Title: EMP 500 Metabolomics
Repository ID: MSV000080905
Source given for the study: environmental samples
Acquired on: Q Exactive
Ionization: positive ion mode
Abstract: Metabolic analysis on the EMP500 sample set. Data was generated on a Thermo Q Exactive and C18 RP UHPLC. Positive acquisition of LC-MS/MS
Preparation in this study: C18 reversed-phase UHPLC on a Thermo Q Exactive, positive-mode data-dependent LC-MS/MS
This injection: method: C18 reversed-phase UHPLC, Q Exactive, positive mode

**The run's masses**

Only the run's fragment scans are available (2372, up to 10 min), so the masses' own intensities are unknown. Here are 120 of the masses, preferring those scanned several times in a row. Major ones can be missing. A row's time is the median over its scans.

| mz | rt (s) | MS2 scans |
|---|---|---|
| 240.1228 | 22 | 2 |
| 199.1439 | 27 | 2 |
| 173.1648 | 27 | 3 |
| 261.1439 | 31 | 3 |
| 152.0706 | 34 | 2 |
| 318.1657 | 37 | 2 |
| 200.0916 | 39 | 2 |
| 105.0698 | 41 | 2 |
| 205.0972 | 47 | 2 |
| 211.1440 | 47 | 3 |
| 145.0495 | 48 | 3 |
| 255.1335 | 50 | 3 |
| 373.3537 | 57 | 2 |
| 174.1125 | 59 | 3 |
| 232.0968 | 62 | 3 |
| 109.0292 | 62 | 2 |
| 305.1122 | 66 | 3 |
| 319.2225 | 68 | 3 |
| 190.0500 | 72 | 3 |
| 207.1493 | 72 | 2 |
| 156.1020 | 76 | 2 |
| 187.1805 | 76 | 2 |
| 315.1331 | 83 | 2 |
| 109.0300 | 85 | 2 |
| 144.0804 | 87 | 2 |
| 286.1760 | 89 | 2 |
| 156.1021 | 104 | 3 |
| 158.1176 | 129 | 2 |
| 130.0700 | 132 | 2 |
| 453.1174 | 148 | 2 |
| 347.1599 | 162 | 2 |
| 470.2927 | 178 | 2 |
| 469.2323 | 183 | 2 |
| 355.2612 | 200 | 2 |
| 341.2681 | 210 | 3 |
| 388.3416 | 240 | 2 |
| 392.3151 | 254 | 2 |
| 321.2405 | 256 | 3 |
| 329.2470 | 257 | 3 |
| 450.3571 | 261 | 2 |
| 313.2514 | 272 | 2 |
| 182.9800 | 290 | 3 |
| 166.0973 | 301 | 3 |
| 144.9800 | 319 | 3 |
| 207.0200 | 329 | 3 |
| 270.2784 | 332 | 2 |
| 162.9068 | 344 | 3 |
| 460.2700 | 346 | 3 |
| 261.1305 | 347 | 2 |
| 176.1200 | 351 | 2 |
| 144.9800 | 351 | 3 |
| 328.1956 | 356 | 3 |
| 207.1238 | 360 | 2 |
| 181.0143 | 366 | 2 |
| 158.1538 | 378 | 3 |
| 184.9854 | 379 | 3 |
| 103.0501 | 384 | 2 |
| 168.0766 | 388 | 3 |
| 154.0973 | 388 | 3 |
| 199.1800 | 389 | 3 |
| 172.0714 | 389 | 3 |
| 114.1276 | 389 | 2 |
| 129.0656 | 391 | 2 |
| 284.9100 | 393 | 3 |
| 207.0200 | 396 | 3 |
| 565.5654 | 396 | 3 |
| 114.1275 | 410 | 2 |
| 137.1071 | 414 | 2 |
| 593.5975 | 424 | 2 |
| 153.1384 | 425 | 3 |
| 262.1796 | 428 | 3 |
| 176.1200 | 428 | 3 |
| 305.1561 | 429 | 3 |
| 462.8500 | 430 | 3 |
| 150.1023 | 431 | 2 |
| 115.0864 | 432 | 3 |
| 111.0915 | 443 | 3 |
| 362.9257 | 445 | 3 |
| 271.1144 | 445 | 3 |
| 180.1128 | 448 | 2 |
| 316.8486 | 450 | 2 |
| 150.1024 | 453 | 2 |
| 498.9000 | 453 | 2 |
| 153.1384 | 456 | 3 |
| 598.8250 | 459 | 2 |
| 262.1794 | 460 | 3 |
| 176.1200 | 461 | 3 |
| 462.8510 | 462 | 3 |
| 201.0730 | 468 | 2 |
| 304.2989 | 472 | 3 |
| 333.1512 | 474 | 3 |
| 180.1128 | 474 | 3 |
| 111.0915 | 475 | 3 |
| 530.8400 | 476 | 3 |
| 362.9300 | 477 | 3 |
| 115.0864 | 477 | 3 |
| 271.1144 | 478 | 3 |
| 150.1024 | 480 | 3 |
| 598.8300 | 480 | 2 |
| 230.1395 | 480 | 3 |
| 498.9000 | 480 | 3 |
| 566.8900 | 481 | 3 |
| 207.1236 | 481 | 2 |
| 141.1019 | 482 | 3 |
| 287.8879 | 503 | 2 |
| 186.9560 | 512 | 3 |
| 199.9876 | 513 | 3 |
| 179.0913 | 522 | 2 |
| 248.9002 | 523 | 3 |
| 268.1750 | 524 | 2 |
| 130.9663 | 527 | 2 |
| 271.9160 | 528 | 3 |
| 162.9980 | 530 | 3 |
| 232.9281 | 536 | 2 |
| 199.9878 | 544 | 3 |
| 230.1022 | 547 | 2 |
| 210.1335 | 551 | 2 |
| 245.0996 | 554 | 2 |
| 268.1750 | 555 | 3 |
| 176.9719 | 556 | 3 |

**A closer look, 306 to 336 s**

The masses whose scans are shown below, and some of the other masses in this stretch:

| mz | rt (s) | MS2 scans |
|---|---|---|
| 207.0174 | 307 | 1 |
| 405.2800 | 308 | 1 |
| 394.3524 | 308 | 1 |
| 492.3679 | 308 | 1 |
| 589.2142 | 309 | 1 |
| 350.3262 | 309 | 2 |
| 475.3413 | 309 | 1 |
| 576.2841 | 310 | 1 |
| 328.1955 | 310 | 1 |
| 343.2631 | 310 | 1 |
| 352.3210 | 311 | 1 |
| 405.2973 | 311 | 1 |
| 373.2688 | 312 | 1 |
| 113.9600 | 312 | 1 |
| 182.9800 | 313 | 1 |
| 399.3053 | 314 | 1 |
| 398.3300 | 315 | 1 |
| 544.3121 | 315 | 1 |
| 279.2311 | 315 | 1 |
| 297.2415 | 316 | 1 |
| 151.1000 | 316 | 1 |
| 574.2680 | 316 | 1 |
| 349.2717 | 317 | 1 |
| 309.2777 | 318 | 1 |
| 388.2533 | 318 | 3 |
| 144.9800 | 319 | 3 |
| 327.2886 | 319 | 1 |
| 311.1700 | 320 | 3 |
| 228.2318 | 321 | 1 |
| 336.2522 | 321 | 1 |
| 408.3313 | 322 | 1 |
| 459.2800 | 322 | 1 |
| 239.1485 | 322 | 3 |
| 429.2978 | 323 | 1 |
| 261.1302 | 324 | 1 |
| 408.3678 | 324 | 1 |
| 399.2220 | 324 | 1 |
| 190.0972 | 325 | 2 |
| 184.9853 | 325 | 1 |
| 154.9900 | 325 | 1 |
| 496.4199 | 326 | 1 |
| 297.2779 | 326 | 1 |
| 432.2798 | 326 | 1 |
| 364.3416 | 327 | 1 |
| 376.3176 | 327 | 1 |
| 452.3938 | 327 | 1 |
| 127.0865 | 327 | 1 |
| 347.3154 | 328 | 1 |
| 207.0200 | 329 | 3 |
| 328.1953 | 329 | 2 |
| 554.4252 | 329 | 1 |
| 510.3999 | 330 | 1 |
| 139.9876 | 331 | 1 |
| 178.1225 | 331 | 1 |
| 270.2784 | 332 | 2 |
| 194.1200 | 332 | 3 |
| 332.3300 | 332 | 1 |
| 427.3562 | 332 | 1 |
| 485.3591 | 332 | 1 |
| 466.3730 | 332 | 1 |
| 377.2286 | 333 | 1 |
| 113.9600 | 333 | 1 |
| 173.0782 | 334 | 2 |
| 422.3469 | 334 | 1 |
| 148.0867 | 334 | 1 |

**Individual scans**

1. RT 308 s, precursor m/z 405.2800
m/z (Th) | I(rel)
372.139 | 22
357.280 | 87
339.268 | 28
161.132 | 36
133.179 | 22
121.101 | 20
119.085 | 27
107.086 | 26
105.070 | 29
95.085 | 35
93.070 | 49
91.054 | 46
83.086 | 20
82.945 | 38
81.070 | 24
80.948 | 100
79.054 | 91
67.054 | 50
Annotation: Ion formula probably C28H37O2+. A better scan would help confirm this.
Peak assignments:
- m/z 339.268 C24H35O+ (C4H2O lost)
- m/z 161.132 C12H17+
- m/z 121.101 C9H13+
- m/z 119.085 C9H11+
- m/z 107.086 C8H11+
- m/z 105.070 C8H9+
- m/z 95.085 C7H11+
- m/z 93.070 C7H9+
- m/z 91.054 C7H7+
- m/z 83.086 C6H11+
- m/z 81.070 C6H9+
- m/z 79.054 C6H7+
- m/z 67.054 C5H7+

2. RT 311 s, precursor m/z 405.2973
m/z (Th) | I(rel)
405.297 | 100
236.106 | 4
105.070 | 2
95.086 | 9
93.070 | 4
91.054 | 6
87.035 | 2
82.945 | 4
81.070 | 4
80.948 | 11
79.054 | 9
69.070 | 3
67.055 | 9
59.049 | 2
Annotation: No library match. No confident formula. Small ions: 105.070 C8H9+, 95.086 C7H11+, 93.070 C7H9+, 91.054 C7H7+, 81.070 C6H9+, 79.054 C6H7+, 69.070 C5H9+, 67.055 C5H7+, 59.049 C3H7O+. Often a marker: 91.054 (benzyl or tropylium); isomers are possible.

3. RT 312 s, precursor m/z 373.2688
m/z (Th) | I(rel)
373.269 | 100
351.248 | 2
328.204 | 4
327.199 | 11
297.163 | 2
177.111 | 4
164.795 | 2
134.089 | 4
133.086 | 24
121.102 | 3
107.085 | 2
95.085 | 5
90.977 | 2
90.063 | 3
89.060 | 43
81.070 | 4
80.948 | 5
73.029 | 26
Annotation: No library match. No confident formula. Small ions: 121.102 C9H13+, 107.085 C8H11+, 95.085 C7H11+, 89.060 C4H9O2+, 81.070 C6H9+, 73.029 C3H5O2+. Often a marker: 89.060 (polyethylene glycol unit); isomers are possible.

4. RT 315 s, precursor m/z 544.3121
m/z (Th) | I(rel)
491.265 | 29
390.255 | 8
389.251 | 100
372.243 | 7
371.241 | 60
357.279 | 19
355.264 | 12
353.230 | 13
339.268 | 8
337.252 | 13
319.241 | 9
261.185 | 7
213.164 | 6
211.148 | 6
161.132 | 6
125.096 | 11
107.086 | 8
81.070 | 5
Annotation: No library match. No confident formula. Small ions: 161.132 C12H17+, 107.086 C8H11+, 81.070 C6H9+.

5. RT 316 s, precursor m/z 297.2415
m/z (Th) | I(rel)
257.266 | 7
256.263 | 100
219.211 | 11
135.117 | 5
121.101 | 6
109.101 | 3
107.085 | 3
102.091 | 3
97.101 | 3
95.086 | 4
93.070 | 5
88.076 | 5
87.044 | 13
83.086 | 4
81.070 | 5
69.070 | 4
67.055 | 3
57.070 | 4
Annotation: The ion is C18H33O3+. Some main peaks are unassigned, so the spectrum may be mixed.

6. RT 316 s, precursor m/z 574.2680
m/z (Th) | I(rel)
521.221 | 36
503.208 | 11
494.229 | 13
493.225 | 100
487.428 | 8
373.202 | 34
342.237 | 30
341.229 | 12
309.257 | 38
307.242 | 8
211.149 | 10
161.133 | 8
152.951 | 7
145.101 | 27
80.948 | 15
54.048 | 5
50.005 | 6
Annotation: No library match. Ranked ion formulas (unconfirmed): C27H44NO10S+ 0.08. Small ions: 161.133 C12H17+, 145.101 C11H13+.

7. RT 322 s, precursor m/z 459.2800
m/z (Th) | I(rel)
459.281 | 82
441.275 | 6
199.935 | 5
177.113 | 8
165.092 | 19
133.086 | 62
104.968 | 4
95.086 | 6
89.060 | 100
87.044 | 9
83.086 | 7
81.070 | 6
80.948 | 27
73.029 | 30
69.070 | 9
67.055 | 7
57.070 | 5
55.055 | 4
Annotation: [M+H]+ of C20H42O11; best candidate, uncertain: decaethylene glycol, OCCOCCOCCOCCOCCOCCOCCOCCOCCOCCO. Class: Organooxygen compounds.
Structure candidates for C20H42O11 [M+H]+, most likely first:
- decaethylene glycol, OCCOCCOCCOCCOCCOCCOCCOCCOCCOCCO 63%
- none of these 37%
Peak assignments:
- m/z 459.281 C20H43O11+ precursor
- m/z 177.113 C8H17O4+
- m/z 165.092 C10H13O2+
- m/z 133.086 C6H13O3+
- m/z 95.086 C7H11+
- m/z 89.060 C4H9O2+
- m/z 87.044 C4H7O2+
- m/z 83.086 C6H11+
- m/z 81.070 C6H9+
- m/z 73.029 C3H5O2+
- m/z 69.070 C5H9+
- m/z 67.055 C5H7+
- m/z 57.070 C4H9+
- m/z 55.055 C4H7+

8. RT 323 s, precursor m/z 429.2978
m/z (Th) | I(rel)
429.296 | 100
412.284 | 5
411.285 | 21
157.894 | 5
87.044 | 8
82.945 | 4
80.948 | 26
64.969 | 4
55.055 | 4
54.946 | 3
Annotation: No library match. No confident formula. Small ions: 87.044 C4H7O2+, 55.055 C4H7+.

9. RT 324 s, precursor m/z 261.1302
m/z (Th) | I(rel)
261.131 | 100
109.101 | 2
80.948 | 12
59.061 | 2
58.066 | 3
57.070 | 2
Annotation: The ion is C10H22NaO6+. This ion alone may not settle the call.

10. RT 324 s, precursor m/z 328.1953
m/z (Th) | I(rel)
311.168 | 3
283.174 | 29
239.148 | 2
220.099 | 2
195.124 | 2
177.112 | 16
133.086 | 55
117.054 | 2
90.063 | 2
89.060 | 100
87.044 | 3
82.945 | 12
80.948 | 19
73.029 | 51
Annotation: Likely O=COCCOCCOCCOCCOCCOCCO (C13H26O8, [M+NH4]+). Class: Carboxylic acids and derivatives.
Structure candidates for C13H26O8 [M+NH4]+, most likely first:
- O=COCCOCCOCCOCCOCCOCCO 75%
- none of these 25%
Peak assignments:
- m/z 283.174 C12H27O7+ (CH3NO lost)
- m/z 177.112 C8H17O4+
- m/z 133.086 C6H13O3+
- m/z 89.060 C4H9O2+
- m/z 73.029 C3H5O2+

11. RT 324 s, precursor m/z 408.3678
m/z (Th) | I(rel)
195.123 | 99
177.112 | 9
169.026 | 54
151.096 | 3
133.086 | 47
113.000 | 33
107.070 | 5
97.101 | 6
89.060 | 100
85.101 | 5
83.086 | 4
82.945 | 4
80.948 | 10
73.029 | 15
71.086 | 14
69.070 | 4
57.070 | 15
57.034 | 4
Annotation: Ion formula probably C22H50NO5+.
Structure candidates for C22H46O5 [M+NH4]+, most likely first:
- 2-[2-[2-(2-tetradecoxyethoxy)ethoxy]ethoxy]ethanol, CCCCCCCCCCCCCCOCCOCCOCCOCCO 28%
- CCCCCCCCCCCCC(C)OCCOCCOCCOCCO (in silico) 3%
- none of these 69%
Peak assignments:
- m/z 195.123 C8H19O5+
- m/z 107.070 C4H11O3+
- m/z 97.101 C7H13+
- m/z 85.101 C6H13+
- m/z 73.029 C3H5O2+
- m/z 71.086 C5H11+
- m/z 57.070 C4H9+

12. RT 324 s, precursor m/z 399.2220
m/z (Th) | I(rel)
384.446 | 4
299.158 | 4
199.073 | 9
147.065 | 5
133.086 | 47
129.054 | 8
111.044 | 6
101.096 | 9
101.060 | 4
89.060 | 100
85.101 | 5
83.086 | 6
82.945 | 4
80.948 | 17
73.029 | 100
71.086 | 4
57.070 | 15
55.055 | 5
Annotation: Likely formula C17H34O10 ([M+H]+, ion C17H35O10+).
Structure candidates for C17H34O10 [M+H]+, most likely first:
- O=COCCOCCOCCOCCOCCOCCOCCOCCO (in silico) 17%
- O=C(O)CCOCCOCCOCCOCCOCCOCCOCCO 15%
- none of these 68%
Peak assignments:
- m/z 147.065 C6H11O4+
- m/z 133.086 C6H13O3+
- m/z 129.054 C6H9O3+
- m/z 111.044 C6H7O2+
- m/z 101.096 C6H13O+
- m/z 101.060 C5H9O2+
- m/z 89.060 C4H9O2+
- m/z 85.101 C6H13+
- m/z 83.086 C6H11+
- m/z 73.029 C3H5O2+
- m/z 71.086 C5H11+
- m/z 57.070 C4H9+
- m/z 55.055 C4H7+

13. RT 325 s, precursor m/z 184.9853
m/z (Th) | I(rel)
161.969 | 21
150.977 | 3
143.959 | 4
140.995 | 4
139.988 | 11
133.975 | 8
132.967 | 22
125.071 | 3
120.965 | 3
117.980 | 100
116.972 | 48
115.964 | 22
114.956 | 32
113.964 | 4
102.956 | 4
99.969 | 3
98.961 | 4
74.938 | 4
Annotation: Likely inorganic or metal-containing ion.

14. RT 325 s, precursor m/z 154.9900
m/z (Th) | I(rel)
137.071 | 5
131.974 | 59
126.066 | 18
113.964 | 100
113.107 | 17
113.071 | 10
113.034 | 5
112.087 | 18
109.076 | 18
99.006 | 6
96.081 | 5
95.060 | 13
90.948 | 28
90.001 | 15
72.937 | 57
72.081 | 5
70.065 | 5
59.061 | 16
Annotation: Reads as iron adduct ion (FeC4H7N2O+).

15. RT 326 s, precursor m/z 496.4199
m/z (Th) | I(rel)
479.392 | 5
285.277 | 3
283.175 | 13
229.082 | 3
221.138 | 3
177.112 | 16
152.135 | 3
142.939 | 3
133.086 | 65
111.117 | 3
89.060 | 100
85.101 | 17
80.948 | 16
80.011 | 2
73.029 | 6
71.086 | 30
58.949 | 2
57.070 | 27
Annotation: [M+NH4]+ of C26H54O7; a weak lead is 3,6,9,12,15,18-Hexaoxadotriacontan-1-ol, CCCCCCCCCCCCCCOCCOCCOCCOCCOCCOCCO or something close to it.
Peak assignments:
- m/z 479.392 C26H55O7+ (NH3 lost)
- m/z 283.175 C12H27O7+
- m/z 85.101 C6H13+
- m/z 73.029 C3H5O2+
- m/z 71.086 C5H11+
- m/z 57.070 C4H9+

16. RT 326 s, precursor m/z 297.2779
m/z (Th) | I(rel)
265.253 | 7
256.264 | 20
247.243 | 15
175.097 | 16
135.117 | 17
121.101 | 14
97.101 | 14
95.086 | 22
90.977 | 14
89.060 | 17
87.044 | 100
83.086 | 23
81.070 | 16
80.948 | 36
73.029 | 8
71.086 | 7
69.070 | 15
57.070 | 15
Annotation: Likely formula C19H36O2 ([M+H]+, ion C19H37O2+).
Peak assignments:
- m/z 265.253 C18H33O+ (CH4O lost)
- m/z 247.243 C18H31+
- m/z 135.117 C10H15+
- m/z 121.101 C9H13+
- m/z 97.101 C7H13+
- m/z 95.086 C7H11+
- m/z 87.044 C4H7O2+
- m/z 83.086 C6H11+
- m/z 81.070 C6H9+
- m/z 73.029 C3H5O2+
- m/z 71.086 C5H11+
- m/z 69.070 C5H9+
- m/z 57.070 C4H9+

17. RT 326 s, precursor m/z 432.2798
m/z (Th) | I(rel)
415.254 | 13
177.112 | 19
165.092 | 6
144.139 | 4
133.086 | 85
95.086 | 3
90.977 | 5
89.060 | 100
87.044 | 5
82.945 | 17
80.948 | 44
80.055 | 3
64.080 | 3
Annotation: Likely Nonaethylene glycol, OCCOCCOCCOCCOCCOCCOCCOCCOCCO (C18H38O10, [M+NH4]+).
Structure candidates for C18H38O10 [M+NH4]+, most likely first:
- Nonaethylene glycol, OCCOCCOCCOCCOCCOCCOCCOCCOCCO 85%
- none of these 15%
Peak assignments:
- m/z 415.254 C18H39O10+ (NH3 lost)
- m/z 177.112 C8H17O4+
- m/z 165.092 C10H13O2+
- m/z 133.086 C6H13O3+
- m/z 89.060 C4H9O2+
- m/z 87.044 C4H7O2+

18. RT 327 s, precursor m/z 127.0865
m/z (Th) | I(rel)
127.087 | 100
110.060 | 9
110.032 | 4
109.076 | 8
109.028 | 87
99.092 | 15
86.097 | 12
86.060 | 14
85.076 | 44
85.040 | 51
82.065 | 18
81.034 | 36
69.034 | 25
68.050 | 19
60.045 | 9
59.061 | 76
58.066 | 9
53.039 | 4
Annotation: Likely formula C6H10N2O ([M+H]+, ion C6H11N2O+).
Structure candidates for C6H10N2O [M+H]+, most likely first:
- 2,4-dimethyl-4,5-dihydro-1H-pyrimidin-6-one, CC1=NC(C)CC(=O)N1 51%
- 2,5-dimethyl-4,5-dihydro-1H-pyrimidin-6-one, CC1=NCC(C)C(=O)N1 12%
- 2-methyl-1,4,5,6-tetrahydro-1,3-diazepin-7-one, CC1=NCCCC(=O)N1 5%
- none of these 32%
Peak assignments:
- m/z 127.087 C6H11N2O+ precursor
- m/z 110.060 C6H8NO+ (NH3 lost)
- m/z 109.076 C6H9N2+ (H2O lost)
- m/z 99.092 C5H11N2+ (CO lost)
- m/z 86.060 C4H8NO+ (C2H3N lost)
- m/z 85.076 C4H9N2+ (C2H2O lost)
- m/z 85.040 C3H5N2O+ (C3H6 lost)
- m/z 82.065 C5H8N+ (CH3NO lost)
- m/z 81.034 C5H5O+ (CH6N2 lost)
- m/z 69.034 C4H5O+ (C2H6N2 lost)
- m/z 68.050 C4H6N+ (C2H5NO lost)
- m/z 60.045 C2H6NO+ (C4H5N lost)
- m/z 59.061 C2H7N2+ (C4H4O lost)
- m/z 58.066 C3H8N+ (C3H3NO lost)
- m/z 53.039 C4H5+ (C2H6N2O lost)

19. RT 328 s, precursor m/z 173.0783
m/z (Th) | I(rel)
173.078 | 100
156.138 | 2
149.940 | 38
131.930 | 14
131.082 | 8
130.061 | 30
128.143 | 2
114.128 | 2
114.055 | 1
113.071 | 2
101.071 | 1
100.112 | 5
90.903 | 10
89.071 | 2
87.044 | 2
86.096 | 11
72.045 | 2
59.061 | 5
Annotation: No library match. No confident formula. Small ions: 113.071 C5H9N2O+.

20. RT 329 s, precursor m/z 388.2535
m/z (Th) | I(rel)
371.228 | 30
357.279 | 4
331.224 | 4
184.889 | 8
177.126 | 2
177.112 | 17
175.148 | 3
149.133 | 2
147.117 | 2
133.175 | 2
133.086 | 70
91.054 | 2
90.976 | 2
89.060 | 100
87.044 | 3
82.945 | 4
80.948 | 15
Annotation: Likely Octaethylene glycol, OCCOCCOCCOCCOCCOCCOCCOCCO (C16H34O9, [M+NH4]+).
Structure candidates for C16H34O9 [M+NH4]+, most likely first:
- Octaethylene glycol, OCCOCCOCCOCCOCCOCCOCCOCCO 89%
- none of these 11%
Peak assignments:
- m/z 371.228 C16H35O9+ (NH3 lost)
- m/z 177.112 C8H17O4+
- m/z 133.086 C6H13O3+
- m/z 89.060 C4H9O2+

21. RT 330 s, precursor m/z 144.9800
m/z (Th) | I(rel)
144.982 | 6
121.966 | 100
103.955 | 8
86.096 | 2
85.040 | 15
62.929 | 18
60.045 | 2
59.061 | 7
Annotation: Likely inorganic or metal-containing ion. A better scan would help confirm this.

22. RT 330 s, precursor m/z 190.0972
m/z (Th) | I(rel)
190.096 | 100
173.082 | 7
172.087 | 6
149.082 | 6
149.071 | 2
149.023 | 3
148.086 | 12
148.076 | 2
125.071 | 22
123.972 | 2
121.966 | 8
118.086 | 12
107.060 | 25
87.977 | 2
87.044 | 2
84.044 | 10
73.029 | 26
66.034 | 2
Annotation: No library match. No confident formula. Precursor loses H2O to 172.087, C2H2O to 148.086. Small ions: 148.086 C8H10N3+, 107.060 C6H7N2+, 84.044 C4H6NO+, 66.034 C4H4N+. Often a marker: 84.044 (glutamate or glutamine fragment); isomers are possible.

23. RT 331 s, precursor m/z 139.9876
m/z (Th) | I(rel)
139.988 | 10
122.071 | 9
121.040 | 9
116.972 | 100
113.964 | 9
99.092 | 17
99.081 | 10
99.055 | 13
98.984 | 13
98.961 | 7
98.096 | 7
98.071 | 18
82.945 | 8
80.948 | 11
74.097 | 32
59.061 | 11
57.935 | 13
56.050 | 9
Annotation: Reads as nickel adduct ion (NiC4H6N2+).

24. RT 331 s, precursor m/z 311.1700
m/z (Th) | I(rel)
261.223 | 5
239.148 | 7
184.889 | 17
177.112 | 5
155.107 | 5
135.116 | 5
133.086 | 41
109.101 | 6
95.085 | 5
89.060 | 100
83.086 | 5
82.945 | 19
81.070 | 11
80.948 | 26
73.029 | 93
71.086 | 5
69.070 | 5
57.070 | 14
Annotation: Likely formula C13H26O8 ([M+H]+, ion C13H27O8+).
Structure candidates for C13H26O8 [M+H]+, most likely first:
- O=COCCOCCOCCOCCOCCOCCO 48%
- O=C(O)CCOCCOCCOCCOCCOCCO 4%
- none of these 48%
Peak assignments:
- m/z 239.148 C10H23O6+ (C3H4O2 lost)
- m/z 177.112 C8H17O4+
- m/z 155.107 C9H15O2+
- m/z 135.116 C10H15+
- m/z 133.086 C6H13O3+
- m/z 109.101 C8H13+
- m/z 95.085 C7H11+
- m/z 89.060 C4H9O2+
- m/z 83.086 C6H11+
- m/z 81.070 C6H9+
- m/z 73.029 C3H5O2+
- m/z 71.086 C5H11+
- m/z 69.070 C5H9+
- m/z 57.070 C4H9+

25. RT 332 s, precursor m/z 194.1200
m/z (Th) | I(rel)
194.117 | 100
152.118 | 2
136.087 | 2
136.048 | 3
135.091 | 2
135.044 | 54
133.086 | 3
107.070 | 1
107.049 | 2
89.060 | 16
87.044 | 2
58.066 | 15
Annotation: Likely formula C11H15NO2 ([M+H]+, ion C11H16NO2+).
Structure candidates for C11H15NO2 [M+H]+, most likely first:
- Butyl 4-aminobenzoate, CCCCOC(=O)c1ccc(N)cc1 20%
- pentyl pyridine-4-carboxylate, CCCCCOC(=O)c1ccncc1 4%
- none of these 76%
Peak assignments:
- m/z 194.117 C11H16NO2+ precursor
- m/z 135.044 C8H7O2+ (C3H9N lost)
- m/z 58.066 C3H8N+

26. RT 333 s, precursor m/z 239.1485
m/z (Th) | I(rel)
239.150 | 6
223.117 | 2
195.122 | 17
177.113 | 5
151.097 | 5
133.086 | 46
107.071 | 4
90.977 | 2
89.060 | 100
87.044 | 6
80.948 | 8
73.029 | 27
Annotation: Likely pentaethylene glycol, OCCOCCOCCOCCOCCO (C10H22O6, [M+H]+).
Structure candidates for C10H22O6 [M+H]+, most likely first:
- pentaethylene glycol, OCCOCCOCCOCCOCCO 88%
- none of these 12%
Peak assignments:
- m/z 239.150 C10H23O6+ precursor
- m/z 195.122 C8H19O5+ (C2H4O lost)
- m/z 177.113 C8H17O4+ (C2H6O2 lost)
- m/z 151.097 C6H15O4+ (C4H8O2 lost)
- m/z 133.086 C6H13O3+
- m/z 107.071 C4H11O3+
- m/z 89.060 C4H9O2+
- m/z 87.044 C4H7O2+
- m/z 73.029 C3H5O2+

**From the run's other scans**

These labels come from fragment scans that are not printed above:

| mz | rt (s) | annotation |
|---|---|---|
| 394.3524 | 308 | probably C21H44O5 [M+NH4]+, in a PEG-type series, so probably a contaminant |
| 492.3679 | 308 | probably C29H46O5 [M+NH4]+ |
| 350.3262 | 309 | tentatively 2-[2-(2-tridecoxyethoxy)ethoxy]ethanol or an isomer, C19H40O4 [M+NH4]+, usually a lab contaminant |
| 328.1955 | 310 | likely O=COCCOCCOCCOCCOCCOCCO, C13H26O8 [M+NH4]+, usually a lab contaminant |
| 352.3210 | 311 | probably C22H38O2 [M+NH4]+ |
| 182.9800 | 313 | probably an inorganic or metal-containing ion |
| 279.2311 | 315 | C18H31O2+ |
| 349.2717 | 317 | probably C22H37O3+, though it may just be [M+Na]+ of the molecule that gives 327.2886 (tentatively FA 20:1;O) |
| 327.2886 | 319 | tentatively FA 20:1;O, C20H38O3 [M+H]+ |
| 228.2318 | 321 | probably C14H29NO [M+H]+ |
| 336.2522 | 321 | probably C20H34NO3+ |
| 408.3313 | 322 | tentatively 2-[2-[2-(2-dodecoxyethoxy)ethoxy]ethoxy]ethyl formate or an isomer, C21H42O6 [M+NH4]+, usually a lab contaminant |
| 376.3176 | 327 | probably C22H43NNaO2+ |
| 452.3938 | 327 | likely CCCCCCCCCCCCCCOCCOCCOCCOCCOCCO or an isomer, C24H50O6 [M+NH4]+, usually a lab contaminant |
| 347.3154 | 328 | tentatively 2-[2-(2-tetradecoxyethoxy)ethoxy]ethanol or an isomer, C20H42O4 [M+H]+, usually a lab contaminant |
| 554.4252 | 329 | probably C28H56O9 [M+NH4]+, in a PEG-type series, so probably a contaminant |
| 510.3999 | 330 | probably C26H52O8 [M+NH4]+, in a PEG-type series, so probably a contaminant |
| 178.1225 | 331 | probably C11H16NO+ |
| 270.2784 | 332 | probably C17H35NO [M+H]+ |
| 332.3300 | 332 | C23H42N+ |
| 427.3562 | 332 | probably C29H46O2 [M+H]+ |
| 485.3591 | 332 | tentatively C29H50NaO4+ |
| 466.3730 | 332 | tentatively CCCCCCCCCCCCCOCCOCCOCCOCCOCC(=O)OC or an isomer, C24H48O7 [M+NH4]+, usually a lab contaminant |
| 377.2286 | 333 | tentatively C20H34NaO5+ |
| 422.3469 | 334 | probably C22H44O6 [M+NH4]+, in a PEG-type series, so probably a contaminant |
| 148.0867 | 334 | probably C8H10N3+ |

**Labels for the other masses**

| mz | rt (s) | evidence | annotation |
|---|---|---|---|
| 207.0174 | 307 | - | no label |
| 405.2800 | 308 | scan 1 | tentatively C28H37O2+ |
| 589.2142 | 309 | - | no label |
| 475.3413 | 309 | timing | probably [M+H]+ of the molecule that gives 492.3679 (C29H46O5) |
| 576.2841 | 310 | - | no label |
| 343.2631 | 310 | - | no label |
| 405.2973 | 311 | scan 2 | no label |
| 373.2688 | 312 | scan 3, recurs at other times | no label (perhaps background, or a peak's tail) |
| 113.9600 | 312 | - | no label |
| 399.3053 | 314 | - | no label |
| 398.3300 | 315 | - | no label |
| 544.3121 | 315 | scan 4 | no label |
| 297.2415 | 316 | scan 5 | probably C18H33O3+ (the spectrum may be mixed) |
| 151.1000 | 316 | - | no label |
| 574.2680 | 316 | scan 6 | no label |
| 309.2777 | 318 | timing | probably [M+H-H2O]+ of the molecule that gives 327.2886 (tentatively FA 20:1;O) |
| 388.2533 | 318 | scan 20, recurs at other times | likely Octaethylene glycol, C16H34O9 [M+NH4]+, usually a lab contaminant (perhaps background, or a peak's tail) |
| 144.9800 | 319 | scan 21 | probably an inorganic or metal-containing ion |
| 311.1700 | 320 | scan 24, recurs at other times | probably C13H26O8 [M+H]+ (perhaps background, or a peak's tail) |
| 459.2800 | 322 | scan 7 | tentatively decaethylene glycol, C20H42O11 [M+H]+, usually a lab contaminant |
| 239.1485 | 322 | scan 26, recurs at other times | likely pentaethylene glycol, C10H22O6 [M+H]+, usually a lab contaminant (perhaps background, or a peak's tail) |
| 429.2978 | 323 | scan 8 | no label |
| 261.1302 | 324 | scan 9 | probably C10H22NaO6+ |
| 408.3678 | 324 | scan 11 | tentatively C22H50NO5+ |
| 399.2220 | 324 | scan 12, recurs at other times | probably C17H34O10 [M+H]+ (perhaps background, or a peak's tail) |
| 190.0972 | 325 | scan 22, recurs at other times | no label (perhaps background, or a peak's tail) |
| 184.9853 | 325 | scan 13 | probably an inorganic or metal-containing ion |
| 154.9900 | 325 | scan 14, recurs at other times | probably an iron adduct ion (perhaps background, or a peak's tail) |
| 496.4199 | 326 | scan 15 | tentatively 3,6,9,12,15,18-Hexaoxadotriacontan-1-ol or an isomer, C26H54O7 [M+NH4]+, usually a lab contaminant |
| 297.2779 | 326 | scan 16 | probably C19H36O2 [M+H]+ |
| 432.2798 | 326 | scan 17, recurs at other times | likely Nonaethylene glycol, C18H38O10 [M+NH4]+, usually a lab contaminant (perhaps background, or a peak's tail) |
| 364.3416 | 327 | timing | probably [M+NH4]+ of the molecule that gives 347.3154 (tentatively 2-[2-(2-tetradecoxyethoxy)ethoxy]ethanol or an isomer), usually a lab contaminant |
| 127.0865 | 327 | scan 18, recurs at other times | probably C6H10N2O [M+H]+ (perhaps background, or a peak's tail) |
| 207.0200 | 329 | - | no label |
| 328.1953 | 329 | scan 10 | likely O=COCCOCCOCCOCCOCCOCCO, C13H26O8 [M+NH4]+, usually a lab contaminant |
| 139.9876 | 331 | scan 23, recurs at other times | probably a nickel adduct ion (perhaps background, or a peak's tail) |
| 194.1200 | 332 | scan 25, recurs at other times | probably C11H15NO2 [M+H]+ (perhaps background, or a peak's tail) |
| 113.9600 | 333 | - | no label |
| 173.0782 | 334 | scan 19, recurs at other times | no label (perhaps background, or a peak's tail) |

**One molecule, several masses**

- At 308 s, 2 masses probably come from one molecule, C29H46O5: 492.3679 [M+NH4]+ and 475.3413 [M+H]+.
- At 319 s, 2 masses probably come from one molecule, tentatively FA 20:1;O (C20H38O3): 327.2886 [M+H]+ and 309.2777 [M+H-H2O]+.
- At 328 s, 2 masses probably come from one molecule, tentatively 2-[2-(2-tetradecoxyethoxy)ethoxy]ethanol or an isomer (C20H42O4), usually a lab contaminant: 347.3154 [M+H]+ and 364.3416 [M+NH4]+.